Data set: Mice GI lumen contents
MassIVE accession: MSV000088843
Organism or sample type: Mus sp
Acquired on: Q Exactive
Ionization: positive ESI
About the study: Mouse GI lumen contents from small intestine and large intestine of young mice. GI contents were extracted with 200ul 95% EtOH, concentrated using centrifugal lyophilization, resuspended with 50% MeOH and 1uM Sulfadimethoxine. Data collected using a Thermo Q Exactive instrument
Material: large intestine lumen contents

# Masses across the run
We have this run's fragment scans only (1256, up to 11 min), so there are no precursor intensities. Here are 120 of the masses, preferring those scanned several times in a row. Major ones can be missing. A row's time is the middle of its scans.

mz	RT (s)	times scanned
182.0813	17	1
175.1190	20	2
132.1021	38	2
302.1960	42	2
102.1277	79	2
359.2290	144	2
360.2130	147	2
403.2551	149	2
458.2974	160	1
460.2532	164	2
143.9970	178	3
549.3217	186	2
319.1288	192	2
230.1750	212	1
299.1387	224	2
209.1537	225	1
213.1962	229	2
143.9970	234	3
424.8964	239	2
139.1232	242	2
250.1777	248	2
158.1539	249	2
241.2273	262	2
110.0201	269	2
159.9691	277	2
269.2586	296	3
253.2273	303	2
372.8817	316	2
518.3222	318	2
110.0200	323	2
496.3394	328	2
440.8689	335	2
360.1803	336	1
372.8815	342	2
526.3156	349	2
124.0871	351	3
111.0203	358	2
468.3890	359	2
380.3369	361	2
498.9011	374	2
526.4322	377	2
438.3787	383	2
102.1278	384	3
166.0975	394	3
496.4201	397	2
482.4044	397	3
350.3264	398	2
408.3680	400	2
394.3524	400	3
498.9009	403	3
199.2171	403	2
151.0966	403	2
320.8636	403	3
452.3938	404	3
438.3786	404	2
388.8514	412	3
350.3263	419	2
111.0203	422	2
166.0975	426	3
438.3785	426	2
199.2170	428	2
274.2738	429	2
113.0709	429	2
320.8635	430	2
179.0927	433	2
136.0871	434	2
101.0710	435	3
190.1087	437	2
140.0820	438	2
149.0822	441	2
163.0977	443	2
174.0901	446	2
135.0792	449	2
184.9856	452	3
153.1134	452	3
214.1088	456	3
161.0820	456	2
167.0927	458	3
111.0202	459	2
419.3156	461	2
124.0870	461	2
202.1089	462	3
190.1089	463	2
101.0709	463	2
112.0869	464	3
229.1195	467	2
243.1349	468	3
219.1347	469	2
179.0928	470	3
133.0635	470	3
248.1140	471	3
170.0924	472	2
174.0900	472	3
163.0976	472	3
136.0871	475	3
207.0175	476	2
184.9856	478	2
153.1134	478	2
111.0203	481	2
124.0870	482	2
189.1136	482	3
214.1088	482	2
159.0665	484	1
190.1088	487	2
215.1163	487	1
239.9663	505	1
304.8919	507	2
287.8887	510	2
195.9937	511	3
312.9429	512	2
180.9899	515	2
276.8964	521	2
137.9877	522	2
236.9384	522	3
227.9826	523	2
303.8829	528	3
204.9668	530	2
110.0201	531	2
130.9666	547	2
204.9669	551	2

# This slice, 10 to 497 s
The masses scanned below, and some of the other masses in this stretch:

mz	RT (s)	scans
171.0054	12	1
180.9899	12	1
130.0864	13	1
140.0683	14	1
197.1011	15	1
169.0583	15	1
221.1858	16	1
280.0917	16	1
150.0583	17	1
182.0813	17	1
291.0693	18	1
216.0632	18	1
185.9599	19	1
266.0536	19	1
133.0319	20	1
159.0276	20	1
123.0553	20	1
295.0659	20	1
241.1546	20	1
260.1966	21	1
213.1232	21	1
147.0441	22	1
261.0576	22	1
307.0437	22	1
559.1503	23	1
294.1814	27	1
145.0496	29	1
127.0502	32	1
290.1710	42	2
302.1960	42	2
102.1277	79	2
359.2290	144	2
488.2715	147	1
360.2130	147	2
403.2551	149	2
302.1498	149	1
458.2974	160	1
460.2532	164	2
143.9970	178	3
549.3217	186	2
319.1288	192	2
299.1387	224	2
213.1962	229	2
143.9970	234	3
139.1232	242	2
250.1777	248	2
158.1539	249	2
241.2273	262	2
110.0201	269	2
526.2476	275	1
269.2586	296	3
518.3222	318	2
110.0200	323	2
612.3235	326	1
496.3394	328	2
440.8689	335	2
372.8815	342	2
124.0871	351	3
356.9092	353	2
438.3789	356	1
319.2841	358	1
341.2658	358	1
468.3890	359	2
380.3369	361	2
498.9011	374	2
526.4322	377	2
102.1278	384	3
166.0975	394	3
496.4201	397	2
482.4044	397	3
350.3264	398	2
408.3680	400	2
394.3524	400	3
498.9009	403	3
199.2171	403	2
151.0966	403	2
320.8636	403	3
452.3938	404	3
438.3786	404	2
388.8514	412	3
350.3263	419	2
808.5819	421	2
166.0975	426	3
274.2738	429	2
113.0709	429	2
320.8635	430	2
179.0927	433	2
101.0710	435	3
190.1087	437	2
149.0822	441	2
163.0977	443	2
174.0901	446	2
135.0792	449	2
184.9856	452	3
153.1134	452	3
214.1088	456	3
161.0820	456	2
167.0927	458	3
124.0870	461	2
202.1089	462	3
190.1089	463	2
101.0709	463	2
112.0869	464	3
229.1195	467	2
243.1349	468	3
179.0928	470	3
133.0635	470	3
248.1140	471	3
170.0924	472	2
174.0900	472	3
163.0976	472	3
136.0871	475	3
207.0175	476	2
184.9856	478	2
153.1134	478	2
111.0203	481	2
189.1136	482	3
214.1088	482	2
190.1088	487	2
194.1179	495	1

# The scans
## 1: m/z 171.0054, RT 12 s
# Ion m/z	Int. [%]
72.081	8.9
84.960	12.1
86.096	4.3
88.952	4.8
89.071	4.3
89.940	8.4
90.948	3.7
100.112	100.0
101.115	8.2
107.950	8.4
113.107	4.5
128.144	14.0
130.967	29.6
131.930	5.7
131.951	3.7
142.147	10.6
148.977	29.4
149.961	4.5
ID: Likely inorganic or metal-containing ion. Estimated probability 0.80.

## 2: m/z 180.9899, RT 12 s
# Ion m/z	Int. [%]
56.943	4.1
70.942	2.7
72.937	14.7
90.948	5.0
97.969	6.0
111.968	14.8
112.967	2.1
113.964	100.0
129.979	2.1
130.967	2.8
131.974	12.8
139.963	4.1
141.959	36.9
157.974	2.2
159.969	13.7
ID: Likely inorganic or metal-containing ion. Estimated probability 0.80.

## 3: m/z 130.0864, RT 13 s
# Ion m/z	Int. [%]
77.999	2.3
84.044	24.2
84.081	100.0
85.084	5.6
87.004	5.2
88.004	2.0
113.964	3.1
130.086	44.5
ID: [M+H]+ of C6H11NO2; best candidate, uncertain: Pipecolic acid, O=C(O)C1CCCCN1. Estimated probability 0.69. Class: Carboxylic acids and derivatives.
Candidates for C6H11NO2 [M+H]+, with the chance of each: Pipecolic acid, O=C(O)C1CCCCN1: 0.69; not listed: 0.31
Assigned peaks: 84.044: C4H6NO+ (loss of C2H6O); 84.081: C5H10N+ (loss of CH2O2); 130.086: precursor

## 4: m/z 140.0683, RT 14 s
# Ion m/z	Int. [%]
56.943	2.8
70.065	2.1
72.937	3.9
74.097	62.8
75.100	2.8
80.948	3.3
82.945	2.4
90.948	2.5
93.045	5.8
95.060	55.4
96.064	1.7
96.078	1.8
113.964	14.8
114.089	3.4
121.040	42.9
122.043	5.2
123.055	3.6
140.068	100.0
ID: The ion is C5H11NNaO2+. Another ion of the same compound would help confirm this.

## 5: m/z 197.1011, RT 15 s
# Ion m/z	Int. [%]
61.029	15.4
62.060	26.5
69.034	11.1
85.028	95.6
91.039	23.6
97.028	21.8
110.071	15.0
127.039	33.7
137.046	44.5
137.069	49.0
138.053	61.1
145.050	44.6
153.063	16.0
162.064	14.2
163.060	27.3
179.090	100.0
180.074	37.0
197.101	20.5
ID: Losses from the precursor: NH3 to 180.074, H2O to 179.090, H2O + NH3 to 162.064. By mass alone: 137.046 C5H5N4O+, 91.039 C3H7O3+, 69.034 C4H5O+, 62.060 C2H8NO+, 61.029 C2H5O2+. Tentative formulas, best first: C6H14N4NaO2+, score 0.47. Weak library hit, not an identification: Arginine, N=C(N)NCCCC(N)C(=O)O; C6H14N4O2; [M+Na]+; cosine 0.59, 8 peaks.

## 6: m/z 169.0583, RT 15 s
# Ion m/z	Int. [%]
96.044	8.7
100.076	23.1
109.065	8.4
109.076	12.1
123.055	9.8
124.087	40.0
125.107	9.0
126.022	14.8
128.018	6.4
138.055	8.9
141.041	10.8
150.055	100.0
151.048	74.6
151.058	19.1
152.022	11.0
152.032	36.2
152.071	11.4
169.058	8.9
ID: The ion is C5H10N2NaO3+. Much of the strong signal is not assigned to this ion.

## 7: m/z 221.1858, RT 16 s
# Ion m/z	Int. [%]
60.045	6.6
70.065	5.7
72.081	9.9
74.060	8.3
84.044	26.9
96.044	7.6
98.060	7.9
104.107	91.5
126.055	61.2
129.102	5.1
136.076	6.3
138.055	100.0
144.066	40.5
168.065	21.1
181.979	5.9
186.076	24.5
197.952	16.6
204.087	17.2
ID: By mass alone: 104.107 C5H14NO+, 74.060 C3H8NO+, 72.081 C4H10N+, 60.045 C2H6NO+. Commonly read as 104.107 (choline), though other structures fit. No confident formula. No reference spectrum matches.

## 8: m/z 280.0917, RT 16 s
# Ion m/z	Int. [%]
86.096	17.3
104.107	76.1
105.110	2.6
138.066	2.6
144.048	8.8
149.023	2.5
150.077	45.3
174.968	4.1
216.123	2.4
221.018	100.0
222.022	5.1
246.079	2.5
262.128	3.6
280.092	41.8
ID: [M+Na]+ of C8H20NO6P; best candidate, uncertain: Glycero-3-phosphocholine, C[N+](C)(C)CCOP(=O)([O-])OCC(O)CO. Estimated probability 0.54. Class: Glycerophospholipids. A better scan would help confirm this.
Candidates for C8H20NO6P [M+Na]+, with the chance of each: Glycero-3-phosphocholine, C[N+](C)(C)CCOP(=O)([O-])OCC(O)CO: 0.54; beta-glycerylphosphocholine, C[N+](C)(C)CCOP(=O)([O-])OC(CO)CO: 0.07; not listed: 0.39
Assigned peaks: 86.096: C5H12N+ (loss of C3H8NaO6P); 104.107: C5H14NO+ (loss of C3H6NaO5P); 221.018: C5H11NaO6P+ (loss of C3H9N); 280.092: precursor

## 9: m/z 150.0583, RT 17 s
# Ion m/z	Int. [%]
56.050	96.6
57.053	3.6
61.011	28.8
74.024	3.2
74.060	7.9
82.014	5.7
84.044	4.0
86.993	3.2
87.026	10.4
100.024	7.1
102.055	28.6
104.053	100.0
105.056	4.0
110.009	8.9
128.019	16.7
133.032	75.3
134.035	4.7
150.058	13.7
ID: [M+H]+ of Methionine (C5H11NO2S); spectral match. CSCCC(N)C(=O)O.
Assigned peaks: 56.050: C3H6N+ (loss of C2H6O2S); 61.011: C2H5S+ (loss of C3H7NO2); 74.024: C2H4NO2+ (loss of C3H8S); 74.060: C3H8NO+ (loss of C2H4OS); 84.044: C4H6NO+; 87.026: C4H7S+ (loss of CH5NO2); 102.055: C4H8NO2+ (loss of CH4S); 104.053: C4H10NS+ (loss of CH2O2); 133.032: C5H9O2S+ (loss of NH3); 150.058: precursor

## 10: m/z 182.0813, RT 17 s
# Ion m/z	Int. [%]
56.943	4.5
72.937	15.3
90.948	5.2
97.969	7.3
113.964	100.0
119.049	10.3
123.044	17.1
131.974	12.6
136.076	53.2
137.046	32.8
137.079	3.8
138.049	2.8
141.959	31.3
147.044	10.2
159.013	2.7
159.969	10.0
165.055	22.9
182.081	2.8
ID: The ion is C9H12NO3+. Much of the strong signal is not assigned to this ion.

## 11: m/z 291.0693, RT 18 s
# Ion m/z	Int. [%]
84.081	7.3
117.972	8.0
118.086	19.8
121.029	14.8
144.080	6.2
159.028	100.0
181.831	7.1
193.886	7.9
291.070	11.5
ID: [M+Na]+ of C10H12N4O5; best candidate, uncertain: Inosine, O=c1nc[nH]c2c1ncn2C1OC(CO)C(O)C1O. Estimated probability 0.67.
Candidates for C10H12N4O5 [M+Na]+, with the chance of each: Inosine, O=c1nc[nH]c2c1ncn2C1OC(CO)C(O)C1O: 0.67; Allopurinol riboside, OCC1OC(n2ncc3c(O)ncnc32)C(O)C1O: 0.04; not listed: 0.29
Assigned peaks: 84.081: C5H10N+; 121.029: C7H5O2+ (loss of C3H7N4NaO3); 159.028: C5H4N4NaO+ (loss of C5H8O4); 291.070: precursor

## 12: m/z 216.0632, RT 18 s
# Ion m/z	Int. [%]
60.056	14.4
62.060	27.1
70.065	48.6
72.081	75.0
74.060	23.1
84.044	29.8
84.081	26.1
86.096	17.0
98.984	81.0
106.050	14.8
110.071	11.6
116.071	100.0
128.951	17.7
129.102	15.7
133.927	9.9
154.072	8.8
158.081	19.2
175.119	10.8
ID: [M+H]+ of C5H14NO6P, probably glycerol-3-phosphoethanolamine, NCCOP(=O)(O)OCC(O)CO. A better scan would help confirm this. Estimated probability 0.84.
Candidates for C5H14NO6P [M+H]+, with the chance of each: glycerol-3-phosphoethanolamine, NCCOP(=O)(O)OCC(O)CO: 0.84; not listed: 0.16
Assigned peaks: 62.060: C2H8NO+ (loss of C3H7O5P); 70.065: C4H8N+; 72.081: C4H10N+ (loss of CH5O6P); 74.060: C3H8NO+ (loss of C2H7O5P); 84.044: C4H6NO+; 84.081: C5H10N+; 86.096: C5H12N+ (loss of H3O6P); 98.984: H4O4P+ (loss of C5H11NO2); 106.050: C3H8NO3+ (loss of C2H7O3P); 116.071: C5H10NO2+

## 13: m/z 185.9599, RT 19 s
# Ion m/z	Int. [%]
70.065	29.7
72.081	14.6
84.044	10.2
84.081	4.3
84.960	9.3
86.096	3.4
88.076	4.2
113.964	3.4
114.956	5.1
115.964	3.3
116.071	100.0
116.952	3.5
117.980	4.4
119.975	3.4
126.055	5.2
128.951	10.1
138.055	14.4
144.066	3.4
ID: No confident formula. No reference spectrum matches.

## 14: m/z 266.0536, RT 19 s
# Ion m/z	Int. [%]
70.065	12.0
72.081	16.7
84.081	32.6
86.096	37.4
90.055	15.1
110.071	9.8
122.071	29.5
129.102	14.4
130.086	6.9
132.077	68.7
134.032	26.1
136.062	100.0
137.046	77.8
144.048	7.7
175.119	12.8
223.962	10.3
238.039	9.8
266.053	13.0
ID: By mass alone: 137.046 C5H5N4O+, 136.062 C5H6N5+, 130.086 C6H12NO2+, 129.102 C6H13N2O+, 122.071 C6H8N3+, 110.071 C5H8N3+, 90.055 C3H8NO2+, 86.096 C5H12N+, 84.081 C5H10N+, 72.081 C4H10N+, 70.065 C4H8N+. Commonly read as 136.062 (protonated adenine), 86.096 (leucine or isoleucine immonium), 84.081 (lysine or pipecolate immonium), though other structures fit. No confident formula. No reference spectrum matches.

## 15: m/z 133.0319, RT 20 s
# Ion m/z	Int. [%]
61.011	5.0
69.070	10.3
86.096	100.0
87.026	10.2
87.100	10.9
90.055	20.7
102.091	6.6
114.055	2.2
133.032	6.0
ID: Elutes with scan 9, and together they fit one molecule, C5H11NO2S, as [M+H]+ there and [M+H-NH3]+ here. Going by this scan only: Losses from the precursor: CH2O2 to 87.026. By mass alone: 69.070 C5H9+. No confident formula. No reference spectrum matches.

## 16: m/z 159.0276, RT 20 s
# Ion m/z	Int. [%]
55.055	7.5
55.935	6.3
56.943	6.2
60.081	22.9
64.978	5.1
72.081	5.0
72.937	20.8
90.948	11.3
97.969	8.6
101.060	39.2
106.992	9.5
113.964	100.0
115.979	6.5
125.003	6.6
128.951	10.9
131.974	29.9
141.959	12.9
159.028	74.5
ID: The ion is C5H4N4NaO+. Possibly formed in the source. Much of the strong signal is not assigned to this ion.

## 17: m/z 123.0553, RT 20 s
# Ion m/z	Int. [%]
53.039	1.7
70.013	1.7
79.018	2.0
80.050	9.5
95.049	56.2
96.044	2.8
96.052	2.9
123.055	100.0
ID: The ion is C6H7N2O+.

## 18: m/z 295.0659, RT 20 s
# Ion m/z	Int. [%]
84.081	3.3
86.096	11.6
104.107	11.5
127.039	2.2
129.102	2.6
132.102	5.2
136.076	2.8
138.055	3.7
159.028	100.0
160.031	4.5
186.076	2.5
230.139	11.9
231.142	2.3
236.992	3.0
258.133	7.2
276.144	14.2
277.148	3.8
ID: Tentative composition C10H8N8NaO2+. A better scan would help confirm this. Estimated probability 0.85.
Assigned peaks: 159.028: C5H4N4NaO+ (loss of C5H4N4O)

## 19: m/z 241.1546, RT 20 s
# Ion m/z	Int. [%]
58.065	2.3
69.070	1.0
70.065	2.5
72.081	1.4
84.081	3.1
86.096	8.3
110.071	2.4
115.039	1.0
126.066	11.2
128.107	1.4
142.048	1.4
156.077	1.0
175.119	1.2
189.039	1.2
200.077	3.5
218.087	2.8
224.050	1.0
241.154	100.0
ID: Tentative composition C12H21N2O3+.

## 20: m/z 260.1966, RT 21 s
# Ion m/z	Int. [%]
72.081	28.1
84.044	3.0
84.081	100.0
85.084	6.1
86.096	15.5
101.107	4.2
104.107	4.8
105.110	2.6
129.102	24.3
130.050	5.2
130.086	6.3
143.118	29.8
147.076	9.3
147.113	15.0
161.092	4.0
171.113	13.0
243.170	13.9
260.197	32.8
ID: Likely formula C12H25N3O3 ([M+H]+, ion C12H26N3O3+). Estimated probability 0.78. Class: Carboxylic acids and derivatives. A better scan would help confirm this.
Assigned peaks: 72.081: C4H10N+ (loss of C8H16N2O3); 84.081: C5H10N+ (loss of C7H16N2O3); 86.096: C5H12N+ (loss of C7H14N2O3); 101.107: C5H13N2+ (loss of C7H13NO3); 104.107: C5H14NO+ (loss of C7H12N2O2); 129.102: C6H13N2O+ (loss of C6H13NO2); 130.050: C5H8NO3+ (loss of C7H18N2); 130.086: C6H12NO2+ (loss of C6H14N2O); 143.118: C7H15N2O+ (loss of C5H11NO2); 147.076: C5H11N2O3+ (loss of C7H15N); 147.113: C6H15N2O2+ (loss of C6H11NO); 171.113: C8H15N2O2+ (loss of C4H11NO); 243.170: C12H23N2O3+ (loss of NH3); 260.197: precursor

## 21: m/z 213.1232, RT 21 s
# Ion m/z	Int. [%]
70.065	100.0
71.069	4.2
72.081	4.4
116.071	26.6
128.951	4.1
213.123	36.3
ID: [M+H]+ of C10H16N2O3; a weak lead is Pro-Pro, O=C(O)C1CCCN1C(=O)C1CCCN1 or something close to it. Estimated probability 0.58.
Assigned peaks: 70.065: C4H8N+ (loss of C6H9NO3); 72.081: C4H10N+ (loss of C6H7NO3); 116.071: C5H10NO2+ (loss of C5H7NO); 213.123: precursor

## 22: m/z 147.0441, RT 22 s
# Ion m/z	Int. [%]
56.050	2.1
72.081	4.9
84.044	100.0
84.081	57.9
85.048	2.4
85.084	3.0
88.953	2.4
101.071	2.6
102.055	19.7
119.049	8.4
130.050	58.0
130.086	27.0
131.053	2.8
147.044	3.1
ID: By mass alone: 84.081 C5H10N+, 84.044 C4H6NO+. Commonly read as 84.081 (lysine or pipecolate immonium), 84.044 (glutamate or glutamine fragment), though other structures fit. No confident formula. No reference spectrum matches.

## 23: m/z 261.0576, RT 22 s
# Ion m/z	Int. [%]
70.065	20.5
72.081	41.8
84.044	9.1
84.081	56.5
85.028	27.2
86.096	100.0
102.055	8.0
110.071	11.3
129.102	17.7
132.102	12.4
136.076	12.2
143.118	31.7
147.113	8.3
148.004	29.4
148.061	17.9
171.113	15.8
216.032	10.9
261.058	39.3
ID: By mass alone: 110.071 C5H8N3+, 102.055 C4H8NO2+, 85.028 C4H5O2+, 84.044 C4H6NO+, 70.065 C4H8N+. Commonly read as 70.065 (proline immonium), though other structures fit. No confident formula. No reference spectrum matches.

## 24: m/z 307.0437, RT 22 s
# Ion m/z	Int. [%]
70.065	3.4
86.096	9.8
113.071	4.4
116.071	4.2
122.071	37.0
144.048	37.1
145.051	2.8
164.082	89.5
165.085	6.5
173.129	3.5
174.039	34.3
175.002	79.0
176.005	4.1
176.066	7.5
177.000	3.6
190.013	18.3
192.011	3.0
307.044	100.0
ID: Elutes with scan 11, and the two masses fit one molecule, C10H12N4O5, as [M+Na]+ there and [M+K]+ here. [M+K]+ of C10H12N4O5, probably Inosine, O=c1nc[nH]c2c1ncn2C1OC(CO)C(O)C1O. A better scan would help confirm this. Estimated probability 0.80.
Candidates for C10H12N4O5 [M+K]+, with the chance of each: Inosine, O=c1nc[nH]c2c1ncn2C1OC(CO)C(O)C1O: 0.80; not listed: 0.20
Assigned peaks: 113.071: C5H9N2O+ (loss of C5H3KN2O4); 116.071: C5H10NO2+ (loss of C5H2KN3O3); 122.071: C6H8N3+ (loss of C4H4KNO5); 164.082: C8H10N3O+ (loss of C2H2KNO4); 174.039: C4H6N4O4+•; 175.002: C5H4KN4O+ (loss of C5H8O4); 307.044: precursor

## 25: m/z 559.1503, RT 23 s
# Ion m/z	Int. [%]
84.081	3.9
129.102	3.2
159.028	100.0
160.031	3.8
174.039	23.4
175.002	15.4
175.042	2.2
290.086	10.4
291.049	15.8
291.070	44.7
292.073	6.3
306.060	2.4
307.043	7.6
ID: Comes out with scan 24, and the two masses fit one molecule, C10H12N4O5, as [M+K]+ there and [2M+Na]+ here. [2M+Na]+ of C10H12N4O5; best candidate, uncertain: Inosine, O=c1nc[nH]c2c1ncn2C1OC(CO)C(O)C1O. Estimated probability 0.68. Class: Purine nucleosides. Another ion of the same compound would help confirm this.
Assigned peaks: 159.028: C5H4N4NaO+

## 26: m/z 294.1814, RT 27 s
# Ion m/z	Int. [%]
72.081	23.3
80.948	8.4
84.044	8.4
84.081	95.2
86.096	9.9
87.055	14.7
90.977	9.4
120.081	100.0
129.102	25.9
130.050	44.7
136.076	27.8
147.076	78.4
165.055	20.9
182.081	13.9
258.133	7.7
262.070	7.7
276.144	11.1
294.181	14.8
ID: [M+H]+ of C15H23N3O3; a weak lead is Lysylphenylalanine, NCCCCC(N)C(=O)NC(Cc1ccccc1)C(=O)O or something close to it. Estimated probability 0.51.
Candidates for C15H23N3O3 [M+H]+, with the chance of each: Lysylphenylalanine, NCCCCC(N)C(=O)NC(Cc1ccccc1)C(=O)O: 0.40; phenylalanyllysine, NCCCCC(NC(=O)C(N)Cc1ccccc1)C(=O)O: 0.14; not listed: 0.46
Assigned peaks: 72.081: C4H10N+; 84.044: C4H6NO+; 84.081: C5H10N+; 86.096: C5H12N+; 87.055: C3H7N2O+; 120.081: C8H10N+ (loss of C7H14N2O3); 129.102: C6H13N2O+ (loss of C9H11NO2); 130.050: C5H8NO3+ (loss of C10H16N2); 136.076: C8H10NO+ (loss of C7H14N2O2); 147.076: C5H11N2O3+ (loss of C10H13N); 165.055: C9H9O3+ (loss of C6H15N3); 182.081: C9H12NO3+ (loss of C6H12N2); 294.181: precursor

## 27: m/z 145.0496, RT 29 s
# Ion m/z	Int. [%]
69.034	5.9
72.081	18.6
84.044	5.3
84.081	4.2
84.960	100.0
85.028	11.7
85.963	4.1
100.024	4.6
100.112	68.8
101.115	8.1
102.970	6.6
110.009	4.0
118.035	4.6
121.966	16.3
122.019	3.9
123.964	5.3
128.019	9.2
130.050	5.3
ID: Tentative composition C6H9O4+. This spectrum alone may not be enough to confirm it. Much of the strong signal is not assigned to this ion.

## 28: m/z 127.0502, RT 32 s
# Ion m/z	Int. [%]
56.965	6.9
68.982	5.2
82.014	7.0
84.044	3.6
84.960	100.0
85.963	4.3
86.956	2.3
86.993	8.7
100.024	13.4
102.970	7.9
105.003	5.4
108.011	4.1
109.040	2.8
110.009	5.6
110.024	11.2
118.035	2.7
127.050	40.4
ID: [M+H]+ of C5H6N2O2, probably Thymine, Cc1cnc(O)nc1O. Much of the strong signal is not assigned to this ion.

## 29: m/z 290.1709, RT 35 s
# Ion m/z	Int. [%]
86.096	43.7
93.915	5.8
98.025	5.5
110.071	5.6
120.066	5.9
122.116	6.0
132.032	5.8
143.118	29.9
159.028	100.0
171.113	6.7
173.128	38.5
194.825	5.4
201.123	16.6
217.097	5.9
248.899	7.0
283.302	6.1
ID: Likely formula C12H23N3O5 ([M+H]+, ion C12H24N3O5+). A better scan would help confirm this. Estimated probability 0.91.
Candidates for C12H23N3O5 [M+H]+, with the chance of each: Leu-Ser-Ala, CC(C)CC(N)C(=O)NC(CO)C(=O)NC(C)C(=O)O: 0.08; Ser-Leu-Ala, CC(C)CC(NC(=O)C(N)CO)C(=O)NC(C)C(=O)O: 0.07; Gly-Leu-Thr, CC(C)CC(NC(=O)CN)C(=O)NC(C(=O)O)C(C)O: 0.05; not listed: 0.80
Assigned peaks: 86.096: C5H12N+; 110.071: C5H8N3+ (loss of C7H16O5); 120.066: C4H10NO3+ (loss of C8H14N2O2); 143.118: C7H15N2O+ (loss of C5H9NO4); 159.028: C4H5N3O4+•; 171.113: C8H15N2O2+ (loss of C4H9NO3); 173.128: C8H17N2O2+ (loss of C4H7NO3); 201.123: C9H17N2O3+ (loss of C3H7NO2)

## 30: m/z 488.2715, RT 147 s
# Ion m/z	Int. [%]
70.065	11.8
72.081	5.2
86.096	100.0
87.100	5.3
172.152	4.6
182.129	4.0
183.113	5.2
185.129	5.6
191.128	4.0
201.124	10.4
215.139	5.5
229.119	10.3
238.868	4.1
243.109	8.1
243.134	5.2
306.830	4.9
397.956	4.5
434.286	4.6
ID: Tentative composition C21H38N5O8+. A better scan would help confirm this. Estimated probability 0.71.
Assigned peaks: 70.065: C4H8N+; 72.081: C4H10N+; 86.096: C5H12N+; 182.129: C9H16N3O+; 183.113: C9H15N2O2+; 185.129: C9H17N2O2+; 201.124: C9H17N2O3+; 215.139: C10H19N2O3+; 229.119: C10H17N2O4+; 243.109: C9H15N4O4+; 243.134: C11H19N2O4+

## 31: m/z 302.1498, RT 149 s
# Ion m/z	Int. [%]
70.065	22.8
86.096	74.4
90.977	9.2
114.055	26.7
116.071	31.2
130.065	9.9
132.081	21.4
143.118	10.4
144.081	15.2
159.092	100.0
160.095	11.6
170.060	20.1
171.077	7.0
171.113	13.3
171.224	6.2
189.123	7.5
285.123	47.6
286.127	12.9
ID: Likely trp-pro, NC(Cc1c[nH]c2ccccc12)C(=O)N1CCCC1C(=O)O or a close isomer (C16H19N3O3, [M+H]+). Estimated probability 0.78. Class: Carboxylic acids and derivatives.
Assigned peaks: 70.065: C4H8N+; 86.096: C5H12N+; 114.055: C5H8NO2+ (loss of C11H12N2O); 116.071: C5H10NO2+ (loss of C11H10N2O); 130.065: C9H8N+ (loss of C7H12N2O3); 132.081: C9H10N+ (loss of C7H10N2O3); 143.118: C7H15N2O+ (loss of C9H5NO2); 144.081: C10H10N+ (loss of C6H10N2O3); 159.092: C10H11N2+ (loss of C6H9NO3); 170.060: C11H8NO+ (loss of C5H12N2O2); 171.077: C7H11N2O3+ (loss of C9H9N); 171.113: C8H15N2O2+ (loss of C8H5NO); 285.123: C16H17N2O3+ (loss of NH3)

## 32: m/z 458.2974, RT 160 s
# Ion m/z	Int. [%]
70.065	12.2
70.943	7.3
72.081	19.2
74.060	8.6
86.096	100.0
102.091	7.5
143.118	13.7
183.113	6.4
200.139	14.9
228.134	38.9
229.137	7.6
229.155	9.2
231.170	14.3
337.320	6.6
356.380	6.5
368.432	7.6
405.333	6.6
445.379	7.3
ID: Likely formula C21H39N5O6 ([M+H]+, ion C21H40N5O6+). Estimated probability 0.90.
Assigned peaks: 70.065: C4H8N+; 72.081: C4H10N+; 74.060: C3H8NO+; 86.096: C5H12N+; 102.091: C5H12NO+; 143.118: C7H15N2O+; 183.113: C9H15N2O2+; 200.139: C9H18N3O2+; 228.134: C10H18N3O3+; 229.155: C11H21N2O3+; 231.170: C11H23N2O3+

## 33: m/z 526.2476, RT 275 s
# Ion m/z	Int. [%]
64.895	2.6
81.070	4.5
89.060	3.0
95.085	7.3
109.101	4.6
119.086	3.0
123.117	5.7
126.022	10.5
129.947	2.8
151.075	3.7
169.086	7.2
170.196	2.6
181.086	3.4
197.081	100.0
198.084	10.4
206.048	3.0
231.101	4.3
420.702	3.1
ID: Likely formula C26H39NO8S ([M+H]+, ion C26H40NO8S+). A better scan would help confirm this. Estimated probability 0.73.
Candidates for C26H39NO8S [M+H]+, with the chance of each: COc1c(O)c(C)c(CC=C(C)CCC=C(C)CCC=C(C)C(=O)NCCS(=O)(=O)O)c(O)c1OC (in silico): 0.14; not listed: 0.86
Assigned peaks: 81.070: C6H9+; 95.085: C7H11+; 109.101: C8H13+; 123.117: C9H15+; 126.022: C2H8NO3S+; 169.086: C9H13O3+; 197.081: C10H13O4+; 231.101: C14H15O3+

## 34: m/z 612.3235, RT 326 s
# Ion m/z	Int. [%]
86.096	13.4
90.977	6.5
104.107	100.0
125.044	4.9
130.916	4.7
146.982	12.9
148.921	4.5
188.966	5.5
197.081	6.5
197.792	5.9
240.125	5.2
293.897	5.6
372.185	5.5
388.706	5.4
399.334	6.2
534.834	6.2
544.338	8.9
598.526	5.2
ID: By mass alone: 104.107 C5H14NO+, 86.096 C5H12N+. Commonly read as 104.107 (choline), though other structures fit. No confident formula. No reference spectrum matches.

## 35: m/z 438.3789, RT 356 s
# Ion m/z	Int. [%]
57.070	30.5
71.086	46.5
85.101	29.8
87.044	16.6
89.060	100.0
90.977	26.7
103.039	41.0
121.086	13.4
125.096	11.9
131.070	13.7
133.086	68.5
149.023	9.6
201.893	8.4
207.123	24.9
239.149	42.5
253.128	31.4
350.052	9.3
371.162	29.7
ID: Likely formula C23H48O6 ([M+NH4]+, ion C23H52NO6+). Estimated probability 0.92. Class: Organooxygen compounds. A better scan would help confirm this.
Assigned peaks: 57.070: C4H9+; 71.086: C5H11+; 85.101: C6H13+; 87.044: C4H7O2+; 103.039: C4H7O3+; 121.086: C5H13O3+; 125.096: C8H13O+; 131.070: C6H11O3+; 207.123: C9H19O5+; 239.149: C10H23O6+ (loss of C13H29N)

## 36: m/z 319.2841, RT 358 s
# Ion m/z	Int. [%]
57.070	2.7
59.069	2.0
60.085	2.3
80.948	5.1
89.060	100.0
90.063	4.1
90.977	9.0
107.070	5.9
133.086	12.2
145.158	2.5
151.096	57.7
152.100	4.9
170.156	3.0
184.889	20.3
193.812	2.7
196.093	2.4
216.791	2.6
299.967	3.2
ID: Likely Triethylene Glycol Monododecyl Ether, CCCCCCCCCCCCOCCOCCOCCO or a close isomer (C18H38O4, [M+H]+). Estimated probability 0.79. Class: Organooxygen compounds.
Assigned peaks: 107.070: C4H11O3+; 151.096: C6H15O4+ (loss of C12H24)

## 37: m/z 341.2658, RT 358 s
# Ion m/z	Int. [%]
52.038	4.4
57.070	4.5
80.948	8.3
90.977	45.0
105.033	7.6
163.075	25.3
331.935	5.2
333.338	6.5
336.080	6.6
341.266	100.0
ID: Appears at about the same time as scan 36, and the two masses fit one molecule, C18H38O4, as [M+H]+ there and [M+Na]+ here. So this ion is probably C18H38NaO4+.

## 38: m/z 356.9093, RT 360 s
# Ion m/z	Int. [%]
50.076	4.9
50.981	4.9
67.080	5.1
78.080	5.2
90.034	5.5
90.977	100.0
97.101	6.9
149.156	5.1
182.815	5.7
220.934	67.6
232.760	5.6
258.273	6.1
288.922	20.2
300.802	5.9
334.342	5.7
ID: By mass alone: 97.101 C7H13+, 90.034 C6H4N+. No confident formula. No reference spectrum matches.

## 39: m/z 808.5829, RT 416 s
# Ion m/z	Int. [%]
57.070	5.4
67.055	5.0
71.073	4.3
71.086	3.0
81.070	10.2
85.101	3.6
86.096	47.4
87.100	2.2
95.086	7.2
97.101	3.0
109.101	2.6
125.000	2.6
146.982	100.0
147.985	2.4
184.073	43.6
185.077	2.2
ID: Tentative composition C44H84NNaO8P+. Estimated probability 0.52.
Assigned peaks: 57.070: C4H9+; 67.055: C5H7+; 81.070: C6H9+; 86.096: C5H12N+; 95.086: C7H11+; 146.982: C2H5NaO4P+

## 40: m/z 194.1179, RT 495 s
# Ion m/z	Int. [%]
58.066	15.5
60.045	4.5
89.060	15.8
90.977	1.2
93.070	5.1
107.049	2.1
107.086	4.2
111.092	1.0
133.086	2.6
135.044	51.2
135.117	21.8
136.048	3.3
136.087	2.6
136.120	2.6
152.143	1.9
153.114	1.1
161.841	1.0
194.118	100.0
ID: Tentative composition C11H16NO2+. Estimated probability 0.80.
Assigned peaks: 58.066: C3H8N+ (loss of C8H8O2); 60.045: C2H6NO+ (loss of C9H10O); 93.070: C7H9+ (loss of C4H7NO2); 107.049: C7H7O+ (loss of C4H9NO); 107.086: C8H11+ (loss of C3H5NO2); 135.044: C8H7O2+ (loss of C3H9N); 135.117: C10H15+ (loss of CHNO2); 194.118: precursor

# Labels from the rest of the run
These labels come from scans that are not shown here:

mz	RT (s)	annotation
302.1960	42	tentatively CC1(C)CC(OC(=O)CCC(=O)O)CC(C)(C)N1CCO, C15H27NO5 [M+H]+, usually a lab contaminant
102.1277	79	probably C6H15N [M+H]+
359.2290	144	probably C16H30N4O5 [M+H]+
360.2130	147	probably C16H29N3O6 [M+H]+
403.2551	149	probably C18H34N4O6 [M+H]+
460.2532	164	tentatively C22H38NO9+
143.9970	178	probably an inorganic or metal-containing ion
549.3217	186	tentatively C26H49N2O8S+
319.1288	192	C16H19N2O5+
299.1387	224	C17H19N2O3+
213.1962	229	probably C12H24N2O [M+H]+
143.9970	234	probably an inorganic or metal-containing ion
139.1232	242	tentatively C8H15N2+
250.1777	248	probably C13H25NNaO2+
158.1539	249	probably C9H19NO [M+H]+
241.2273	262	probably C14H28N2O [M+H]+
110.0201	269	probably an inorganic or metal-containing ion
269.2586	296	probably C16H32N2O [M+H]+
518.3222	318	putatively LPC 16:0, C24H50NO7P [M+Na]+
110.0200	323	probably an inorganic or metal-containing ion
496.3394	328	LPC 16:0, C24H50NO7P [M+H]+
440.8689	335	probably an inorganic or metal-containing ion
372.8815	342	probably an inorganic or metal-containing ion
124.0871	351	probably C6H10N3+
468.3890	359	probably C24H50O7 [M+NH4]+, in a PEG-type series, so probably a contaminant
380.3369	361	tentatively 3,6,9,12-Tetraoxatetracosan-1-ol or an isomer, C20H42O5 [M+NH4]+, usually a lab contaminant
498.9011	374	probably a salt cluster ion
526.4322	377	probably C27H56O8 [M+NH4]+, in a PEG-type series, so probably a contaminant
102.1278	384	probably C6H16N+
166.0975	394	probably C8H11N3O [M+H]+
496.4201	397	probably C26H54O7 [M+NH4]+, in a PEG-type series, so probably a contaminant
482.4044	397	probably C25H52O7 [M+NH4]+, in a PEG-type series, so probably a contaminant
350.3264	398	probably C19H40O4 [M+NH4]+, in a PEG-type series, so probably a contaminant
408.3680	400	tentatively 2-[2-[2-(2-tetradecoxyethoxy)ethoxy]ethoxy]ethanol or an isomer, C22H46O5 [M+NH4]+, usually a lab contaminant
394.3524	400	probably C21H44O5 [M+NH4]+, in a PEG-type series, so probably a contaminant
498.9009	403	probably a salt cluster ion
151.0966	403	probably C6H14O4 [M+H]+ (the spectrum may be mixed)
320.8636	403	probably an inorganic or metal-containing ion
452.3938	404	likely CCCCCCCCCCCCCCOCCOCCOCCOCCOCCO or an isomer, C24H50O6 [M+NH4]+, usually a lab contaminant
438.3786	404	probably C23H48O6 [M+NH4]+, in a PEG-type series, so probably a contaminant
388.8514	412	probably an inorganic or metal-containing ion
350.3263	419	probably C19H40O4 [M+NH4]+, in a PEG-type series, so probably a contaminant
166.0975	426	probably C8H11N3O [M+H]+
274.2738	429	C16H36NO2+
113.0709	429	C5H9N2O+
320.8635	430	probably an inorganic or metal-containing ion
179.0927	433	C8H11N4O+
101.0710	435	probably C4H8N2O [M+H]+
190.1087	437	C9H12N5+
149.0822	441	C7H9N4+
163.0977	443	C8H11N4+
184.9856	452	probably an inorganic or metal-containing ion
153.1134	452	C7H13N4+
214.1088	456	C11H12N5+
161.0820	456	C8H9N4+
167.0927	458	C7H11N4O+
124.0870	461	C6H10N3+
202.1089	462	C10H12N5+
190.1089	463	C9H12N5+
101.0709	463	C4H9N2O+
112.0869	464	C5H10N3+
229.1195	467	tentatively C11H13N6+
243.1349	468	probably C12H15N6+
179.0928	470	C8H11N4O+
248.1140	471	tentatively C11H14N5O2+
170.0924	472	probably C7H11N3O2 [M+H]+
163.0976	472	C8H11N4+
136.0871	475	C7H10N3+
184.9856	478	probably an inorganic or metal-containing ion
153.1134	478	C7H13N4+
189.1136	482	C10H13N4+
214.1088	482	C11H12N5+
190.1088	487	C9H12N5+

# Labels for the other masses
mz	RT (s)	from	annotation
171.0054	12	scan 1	probably an inorganic or metal-containing ion
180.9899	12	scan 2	probably an inorganic or metal-containing ion
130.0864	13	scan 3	tentatively Pipecolic acid, C6H11NO2 [M+H]+
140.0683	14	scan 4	probably C5H11NNaO2+
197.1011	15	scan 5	unassigned
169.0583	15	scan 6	probably C5H10N2NaO3+ (the spectrum may be mixed)
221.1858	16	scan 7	unassigned
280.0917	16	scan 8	tentatively Glycero-3-phosphocholine, C8H20NO6P [M+Na]+
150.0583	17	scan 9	putatively Methionine, C5H11NO2S [M+H]+
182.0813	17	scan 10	probably C9H12NO3+ (the spectrum may be mixed)
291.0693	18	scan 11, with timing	probably [M+Na]+ of the molecule that gives 307.0437 (likely Inosine)
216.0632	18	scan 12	likely glycerol-3-phosphoethanolamine, C5H14NO6P [M+H]+
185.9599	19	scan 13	unassigned
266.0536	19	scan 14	unassigned
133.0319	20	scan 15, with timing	probably [M+H-NH3]+ of the molecule that gives 150.0583 (putatively Methionine)
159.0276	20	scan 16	probably C5H4N4NaO+ (the spectrum may be mixed)
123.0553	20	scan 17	probably C6H7N2O+
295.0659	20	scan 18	tentatively C10H8N8NaO2+
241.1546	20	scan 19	tentatively C12H21N2O3+
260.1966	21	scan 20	probably C12H25N3O3 [M+H]+
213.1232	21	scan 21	tentatively Pro-Pro or an isomer, C10H16N2O3 [M+H]+
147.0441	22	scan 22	unassigned
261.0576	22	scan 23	unassigned
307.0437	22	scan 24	likely Inosine, C10H12N4O5 [M+K]+
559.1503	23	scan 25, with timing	probably [2M+Na]+ of the molecule that gives 307.0437 (likely Inosine)
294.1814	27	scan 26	tentatively Lysylphenylalanine or an isomer, C15H23N3O3 [M+H]+
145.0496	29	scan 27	tentatively C6H9O4+ (the spectrum may be mixed)
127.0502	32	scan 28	likely Thymine, C5H6N2O2 [M+H]+ (the spectrum may be mixed)
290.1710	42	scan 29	probably C12H23N3O5 [M+H]+
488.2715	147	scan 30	tentatively C21H38N5O8+
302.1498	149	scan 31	likely trp-pro or an isomer, C16H19N3O3 [M+H]+
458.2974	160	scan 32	probably C21H39N5O6 [M+H]+
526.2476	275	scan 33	probably C26H39NO8S [M+H]+
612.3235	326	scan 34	unassigned
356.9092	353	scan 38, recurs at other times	unassigned (perhaps background, or a peak's tail)
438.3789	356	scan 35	probably C23H48O6 [M+NH4]+, in a PEG-type series, so probably a contaminant
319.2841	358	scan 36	likely Triethylene Glycol Monododecyl Ether or an isomer, C18H38O4 [M+H]+, usually a lab contaminant
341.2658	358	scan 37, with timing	probably [M+Na]+ of the molecule that gives 319.2841 (likely Triethylene Glycol Monododecyl Ether or an isomer), usually a lab contaminant
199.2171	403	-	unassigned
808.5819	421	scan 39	tentatively C44H84NNaO8P+
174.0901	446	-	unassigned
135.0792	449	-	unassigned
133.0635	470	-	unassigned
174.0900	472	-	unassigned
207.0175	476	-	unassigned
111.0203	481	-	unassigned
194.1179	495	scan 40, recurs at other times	tentatively C11H16NO2+ (perhaps background, or a peak's tail)

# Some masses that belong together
- At 17 s, 2 masses probably come from one molecule, putatively Methionine (C5H11NO2S): 150.0583 [M+H]+ and 133.0319 [M+H-NH3]+.
- At 22 s, 3 masses probably come from one molecule, likely Inosine (C10H12N4O5): 307.0437 [M+K]+, 291.0693 [M+Na]+ and 559.1503 [2M+Na]+.
- At 358 s, 2 masses probably come from one molecule, likely Triethylene Glycol Monododecyl Ether or an isomer (C18H38O4), usually a lab contaminant: 319.2841 [M+H]+ and 341.2658 [M+Na]+.